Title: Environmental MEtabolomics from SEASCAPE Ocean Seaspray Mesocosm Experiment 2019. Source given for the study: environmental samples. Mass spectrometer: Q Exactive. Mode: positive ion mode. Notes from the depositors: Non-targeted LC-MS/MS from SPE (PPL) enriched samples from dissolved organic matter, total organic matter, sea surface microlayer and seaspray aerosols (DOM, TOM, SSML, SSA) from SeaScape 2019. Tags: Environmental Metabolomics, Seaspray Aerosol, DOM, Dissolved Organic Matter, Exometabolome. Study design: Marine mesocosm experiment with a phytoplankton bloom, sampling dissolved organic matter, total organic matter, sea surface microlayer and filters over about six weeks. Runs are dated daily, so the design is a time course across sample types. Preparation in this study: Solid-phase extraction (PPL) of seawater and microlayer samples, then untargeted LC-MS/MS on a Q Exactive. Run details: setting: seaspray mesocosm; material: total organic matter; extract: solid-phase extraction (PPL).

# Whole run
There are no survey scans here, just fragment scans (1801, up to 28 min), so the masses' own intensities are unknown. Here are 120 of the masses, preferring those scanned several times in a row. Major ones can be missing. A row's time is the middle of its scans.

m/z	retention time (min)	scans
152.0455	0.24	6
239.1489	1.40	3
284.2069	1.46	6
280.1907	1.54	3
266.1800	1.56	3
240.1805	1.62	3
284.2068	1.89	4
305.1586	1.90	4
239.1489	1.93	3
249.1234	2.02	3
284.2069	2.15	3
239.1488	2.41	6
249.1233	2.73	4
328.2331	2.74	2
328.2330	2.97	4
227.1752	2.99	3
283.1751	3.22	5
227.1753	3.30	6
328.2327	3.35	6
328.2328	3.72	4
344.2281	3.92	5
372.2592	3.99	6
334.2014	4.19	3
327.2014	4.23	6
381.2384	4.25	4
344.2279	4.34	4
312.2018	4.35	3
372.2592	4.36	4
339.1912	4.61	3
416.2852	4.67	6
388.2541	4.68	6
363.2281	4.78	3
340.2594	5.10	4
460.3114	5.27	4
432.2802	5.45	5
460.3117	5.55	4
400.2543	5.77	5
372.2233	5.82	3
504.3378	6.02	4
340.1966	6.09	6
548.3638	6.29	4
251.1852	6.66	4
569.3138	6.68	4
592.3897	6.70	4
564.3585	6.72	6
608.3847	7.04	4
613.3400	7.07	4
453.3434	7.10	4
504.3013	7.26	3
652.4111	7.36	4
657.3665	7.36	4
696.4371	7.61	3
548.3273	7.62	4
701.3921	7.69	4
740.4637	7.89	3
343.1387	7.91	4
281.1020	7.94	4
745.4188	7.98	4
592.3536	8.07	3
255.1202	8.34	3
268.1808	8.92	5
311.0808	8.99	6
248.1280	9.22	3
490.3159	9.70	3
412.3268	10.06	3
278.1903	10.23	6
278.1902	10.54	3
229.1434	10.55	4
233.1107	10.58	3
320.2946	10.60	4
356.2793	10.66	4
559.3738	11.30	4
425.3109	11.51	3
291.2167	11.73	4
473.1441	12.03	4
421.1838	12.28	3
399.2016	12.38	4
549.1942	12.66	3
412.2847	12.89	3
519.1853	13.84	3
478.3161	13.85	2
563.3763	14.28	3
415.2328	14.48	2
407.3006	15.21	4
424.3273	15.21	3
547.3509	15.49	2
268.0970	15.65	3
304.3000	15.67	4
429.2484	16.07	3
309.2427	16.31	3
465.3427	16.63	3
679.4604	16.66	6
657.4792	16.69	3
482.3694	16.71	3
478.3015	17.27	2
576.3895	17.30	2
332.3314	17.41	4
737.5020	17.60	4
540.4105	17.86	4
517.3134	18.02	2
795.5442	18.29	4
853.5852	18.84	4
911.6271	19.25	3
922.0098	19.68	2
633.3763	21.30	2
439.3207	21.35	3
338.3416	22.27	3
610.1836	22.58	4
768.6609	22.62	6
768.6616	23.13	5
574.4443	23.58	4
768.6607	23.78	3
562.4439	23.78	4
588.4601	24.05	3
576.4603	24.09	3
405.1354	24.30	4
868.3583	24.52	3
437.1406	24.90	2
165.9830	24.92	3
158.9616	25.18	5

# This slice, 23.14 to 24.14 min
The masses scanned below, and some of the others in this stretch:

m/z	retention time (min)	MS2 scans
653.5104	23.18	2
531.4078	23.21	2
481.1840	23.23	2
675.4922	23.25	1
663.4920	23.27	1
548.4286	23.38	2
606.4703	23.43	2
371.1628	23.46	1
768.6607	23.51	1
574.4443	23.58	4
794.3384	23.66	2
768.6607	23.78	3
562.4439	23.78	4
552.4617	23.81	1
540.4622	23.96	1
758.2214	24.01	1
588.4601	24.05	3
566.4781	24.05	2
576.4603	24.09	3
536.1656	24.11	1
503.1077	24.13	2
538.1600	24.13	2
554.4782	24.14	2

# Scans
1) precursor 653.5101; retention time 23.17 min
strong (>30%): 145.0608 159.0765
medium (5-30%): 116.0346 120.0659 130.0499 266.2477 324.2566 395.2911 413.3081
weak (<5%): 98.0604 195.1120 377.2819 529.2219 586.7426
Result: Ion C37H69N2O7+, likely [M+H]+ of C37H68N2O7; structure open. A better scan would help confirm this.
Candidates for C37H68N2O7 [M+H]+, with the chance of each:
  CC(C)CCCCCCCC=CCCC(=O)OC(CCCCCCCCCCCC(C)C)CC(=O)NCC(=O)NC(CO)C(=O)O, p=41%
  CCCCCC=CCCCCCCCC(=O)OC(CCCCCCCC)CCCCCCCC(=O)NCC(=O)NC(CO)C(=O)O, p=8%
  not listed, p=51%
Peak formulas, by exact mass:
  98.0604 C5H8NO+
  116.0346 C4H6NO3+
  120.0659 C4H10NO3+
  130.0499 C5H8NO3+
  145.0608 C5H9N2O3+
  159.0765 C6H11N2O3+
  266.2477 C17H32NO+
  324.2566 C22H32N2+•
  395.2911 C22H39N2O4+

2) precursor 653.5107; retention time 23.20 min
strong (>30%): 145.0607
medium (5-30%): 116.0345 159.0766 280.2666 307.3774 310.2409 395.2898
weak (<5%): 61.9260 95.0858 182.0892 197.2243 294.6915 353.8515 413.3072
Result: Ion C37H69N2O7+, likely [M+H]+ of C37H68N2O7; structure open.
Candidates for C37H68N2O7 [M+H]+, with the chance of each:
  CC(C)CCCCCCCC=CCCC(=O)OC(CCCCCCCCCCCC(C)C)CC(=O)NCC(=O)NC(CO)C(=O)O, p=46%
  CCCCCC=CCCCCCCCC(=O)OC(CCCCCCCC)CCCCCCCC(=O)NCC(=O)NC(CO)C(=O)O, p=9%
  not listed, p=45%
Peak formulas, by exact mass:
  95.0858 C7H11+
  116.0345 C4H6NO3+
  145.0607 C5H9N2O3+
  159.0766 C6H11N2O3+
  310.2409 C21H30N2+•
  395.2898 C22H39N2O4+

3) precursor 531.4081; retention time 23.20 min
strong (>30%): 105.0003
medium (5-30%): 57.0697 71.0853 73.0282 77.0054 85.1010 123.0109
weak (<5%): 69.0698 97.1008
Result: Likely CCCCCCCCCCCCOC(=O)CCSCCC(=O)OCCCCCCC(O)CCCCC or a close isomer (C30H58O5S, [M+H]+).
Peak formulas, by exact mass:
  57.0697 C4H9+
  71.0853 C5H11+
  73.0282 C3H5O2+
  77.0054 C2H5OS+
  85.1010 C6H13+
  105.0003 C3H5O2S+
  123.0109 C3H7O3S+

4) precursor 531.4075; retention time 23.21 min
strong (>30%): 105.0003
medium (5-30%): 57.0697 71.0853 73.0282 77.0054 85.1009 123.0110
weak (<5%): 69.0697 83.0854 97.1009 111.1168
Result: Likely CCCCCCCCCCCCOC(=O)CCSCCC(=O)OCCCCCCC(O)CCCCC or a close isomer (C30H58O5S, [M+H]+).
Peak formulas, by exact mass:
  57.0697 C4H9+
  71.0853 C5H11+
  73.0282 C3H5O2+
  77.0054 C2H5OS+
  85.1009 C6H13+
  97.1009 C7H13+
  105.0003 C3H5O2S+
  123.0110 C3H7O3S+

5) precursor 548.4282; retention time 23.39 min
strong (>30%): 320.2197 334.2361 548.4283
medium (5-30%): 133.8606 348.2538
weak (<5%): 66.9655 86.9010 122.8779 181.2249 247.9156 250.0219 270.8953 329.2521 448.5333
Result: Ion C31H59NNaO5+, likely [M+Na]+ of C31H59NO5; structure open. A better scan would help confirm this.
Candidates for C31H59NO5 [M+Na]+, with the chance of each:
  2-(8-tetradecanoyloxypentadecanoylamino)acetic acid, CCCCCCCCCCCCCC(=O)OC(CCCCCCC)CCCCCCC(=O)NCC(=O)O, p=14%
  CC(C)CCCCCCCCCCC(=O)OC(CCCCCCCCCC(C)C)CC(=O)NCC(=O)O (in silico), p=3%
  not listed, p=83%
Peak formulas, by exact mass:
  320.2197 C17H31NNaO3+
  334.2361 C18H33NNaO3+
  548.4283 C31H59NNaO5+ (precursor)

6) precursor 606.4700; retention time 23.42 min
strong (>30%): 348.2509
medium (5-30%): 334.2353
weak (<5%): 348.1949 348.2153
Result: Best ion formula, uncertain: C34H65NNaO6+.
Peak formulas, by exact mass:
  334.2353 C18H33NNaO3+
  348.2153 C18H31NNaO4+
  348.2509 C19H35NNaO3+

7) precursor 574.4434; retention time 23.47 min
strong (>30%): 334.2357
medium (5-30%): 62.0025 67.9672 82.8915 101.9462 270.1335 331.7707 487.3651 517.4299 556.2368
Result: Best ion formula, uncertain: C33H61NNaO5+. A better scan would help confirm this.
Peak formulas, by exact mass:
  62.0025 C4N+
  270.1335 C13H20NO5+
  334.2357 C18H33NNaO3+

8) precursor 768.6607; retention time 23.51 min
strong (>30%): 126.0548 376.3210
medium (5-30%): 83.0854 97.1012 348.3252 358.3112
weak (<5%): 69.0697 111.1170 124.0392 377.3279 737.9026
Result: Best ion formula, uncertain: C48H86N3O4+.
Peak formulas, by exact mass:
  69.0697 C5H9+
  83.0854 C6H11+
  97.1012 C7H13+
  126.0548 C6H8NO2+
  348.3252 C23H42NO+
  358.3112 C24H40NO+
  376.3210 C24H42NO2+

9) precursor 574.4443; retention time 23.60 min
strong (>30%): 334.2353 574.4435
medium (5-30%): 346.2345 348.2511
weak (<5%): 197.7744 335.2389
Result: Ion C33H61NNaO5+, likely [M+Na]+ of C33H61NO5; structure open. Class: Carboxylic acids and derivatives.
Candidates for C33H61NO5 [M+Na]+, with the chance of each:
  CC(C)CCCCCCCC=CCCC(=O)OC(CCCCCCCCCCC(C)C)CC(=O)NCC(=O)O, p=24%
  2-[8-[(Z)-pentadec-9-enoyl]oxyhexadecanoylamino]acetic acid, CCCCCC=CCCCCCCCC(=O)OC(CCCCCCCC)CCCCCCC(=O)NCC(=O)O, p=13%
  not listed, p=63%
Peak formulas, by exact mass:
  334.2353 C18H33NNaO3+
  346.2345 C19H33NNaO3+
  348.2511 C19H35NNaO3+
  574.4435 C33H61NNaO5+ (precursor)

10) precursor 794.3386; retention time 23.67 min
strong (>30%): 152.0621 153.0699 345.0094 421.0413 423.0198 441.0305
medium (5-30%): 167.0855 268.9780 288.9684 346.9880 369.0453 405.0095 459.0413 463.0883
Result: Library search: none. No confident formula.

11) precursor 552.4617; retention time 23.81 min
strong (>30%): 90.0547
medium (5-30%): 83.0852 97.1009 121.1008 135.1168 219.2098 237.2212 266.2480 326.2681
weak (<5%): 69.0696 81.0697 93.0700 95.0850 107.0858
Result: Ion formula C33H62NO5+; adduct and structure open.
Peak formulas, by exact mass:
  69.0696 C5H9+
  81.0697 C6H9+
  83.0852 C6H11+
  90.0547 C3H8NO2+
  93.0700 C7H9+
  95.0850 C7H11+
  97.1009 C7H13+
  107.0858 C8H11+
  121.1008 C9H13+
  135.1168 C10H15+
  219.2098 C16H27+
  237.2212 C16H29O+
  266.2480 C17H32NO+
  326.2681 C19H36NO3+

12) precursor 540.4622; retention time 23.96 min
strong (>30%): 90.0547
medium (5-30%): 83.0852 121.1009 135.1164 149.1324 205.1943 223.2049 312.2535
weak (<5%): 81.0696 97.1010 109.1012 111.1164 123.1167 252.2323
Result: Ion formula C32H62NO5+; adduct and structure open.
Peak formulas, by exact mass:
  81.0696 C6H9+
  83.0852 C6H11+
  90.0547 C3H8NO2+
  97.1010 C7H13+
  109.1012 C8H13+
  111.1164 C8H15+
  121.1009 C9H13+
  123.1167 C9H15+
  135.1164 C10H15+
  149.1324 C11H17+
  205.1943 C15H25+
  223.2049 C15H27O+
  252.2323 C16H30NO+
  312.2535 C18H34NO3+

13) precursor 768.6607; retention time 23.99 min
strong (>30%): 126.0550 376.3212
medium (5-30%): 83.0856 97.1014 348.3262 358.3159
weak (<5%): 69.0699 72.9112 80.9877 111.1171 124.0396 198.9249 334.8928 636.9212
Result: Best ion formula, uncertain: C48H86N3O4+.
Peak formulas, by exact mass:
  69.0699 C5H9+
  83.0856 C6H11+
  97.1014 C7H13+
  124.0396 C6H6NO2+
  126.0550 C6H8NO2+
  348.3262 C23H42NO+
  376.3212 C24H42NO2+

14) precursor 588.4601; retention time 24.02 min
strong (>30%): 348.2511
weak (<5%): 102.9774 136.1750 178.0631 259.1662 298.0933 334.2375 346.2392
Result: Ion C34H63NNaO5+, likely [M+Na]+ of C34H63NO5; structure open.
Peak formulas, by exact mass:
  348.2511 C19H35NNaO3+

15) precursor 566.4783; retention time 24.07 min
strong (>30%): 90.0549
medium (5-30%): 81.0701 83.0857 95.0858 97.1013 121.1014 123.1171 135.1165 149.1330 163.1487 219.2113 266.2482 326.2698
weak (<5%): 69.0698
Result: Appears at about the same time as scan 14, and together they fit one molecule, C34H63NO5, as [M+Na]+ there and [M+H]+ here. That would make the ion C34H64NO5+.
Peak formulas, by exact mass:
  69.0698 C5H9+
  81.0701 C6H9+
  83.0857 C6H11+
  90.0549 C3H8NO2+
  95.0858 C7H11+
  97.1013 C7H13+
  121.1014 C9H13+
  123.1171 C9H15+
  135.1165 C10H15+
  149.1330 C11H17+
  163.1487 C12H19+
  219.2113 C16H27+
  266.2482 C17H32NO+
  326.2698 C19H36NO3+

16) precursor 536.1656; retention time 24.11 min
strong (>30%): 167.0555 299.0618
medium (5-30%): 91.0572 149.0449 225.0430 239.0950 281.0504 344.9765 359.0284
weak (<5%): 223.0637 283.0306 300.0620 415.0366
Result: Reads as siloxane background ion.

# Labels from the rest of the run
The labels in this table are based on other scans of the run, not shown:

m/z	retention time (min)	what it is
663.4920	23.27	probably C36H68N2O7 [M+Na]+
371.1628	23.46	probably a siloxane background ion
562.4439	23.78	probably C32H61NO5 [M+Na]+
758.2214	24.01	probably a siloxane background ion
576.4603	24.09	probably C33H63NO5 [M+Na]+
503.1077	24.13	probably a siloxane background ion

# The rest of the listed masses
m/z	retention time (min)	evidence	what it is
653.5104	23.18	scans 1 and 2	probably C37H68N2O7 [M+H]+
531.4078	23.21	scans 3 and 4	likely CCCCCCCCCCCCOC(=O)CCSCCC(=O)OCCCCCCC(O)CCCCC or an isomer, C30H58O5S [M+H]+, usually a lab contaminant
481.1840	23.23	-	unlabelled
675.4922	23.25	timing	probably [M+Na]+ of the molecule that gives 653.5104 (C37H68N2O7)
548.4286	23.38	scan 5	probably C31H59NO5 [M+Na]+
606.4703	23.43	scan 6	tentatively C34H65NNaO6+
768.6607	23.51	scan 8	tentatively C48H86N3O4+
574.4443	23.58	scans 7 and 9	probably C33H61NO5 [M+Na]+
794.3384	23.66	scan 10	unlabelled
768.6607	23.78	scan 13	tentatively C48H86N3O4+
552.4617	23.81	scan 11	C33H62NO5+
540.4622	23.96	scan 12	C32H62NO5+
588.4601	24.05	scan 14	probably C34H63NO5 [M+Na]+
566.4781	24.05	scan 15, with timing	probably [M+H]+ of the molecule that gives 588.4601 (C34H63NO5)
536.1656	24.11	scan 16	probably a siloxane background ion
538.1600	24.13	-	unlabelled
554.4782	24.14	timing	probably [M+H]+ of the molecule that gives 576.4603 (C33H63NO5)

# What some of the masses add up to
- At 23.18 min, 2 masses probably come from one molecule, C37H68N2O7: 653.5104 [M+H]+ and 675.4922 [M+Na]+.
- At 24.05 min, 2 masses probably come from one molecule, C34H63NO5: 588.4601 [M+Na]+ and 566.4781 [M+H]+.
- At 24.09 min, 2 masses probably come from one molecule, C33H63NO5: 576.4603 [M+Na]+ and 554.4782 [M+H]+.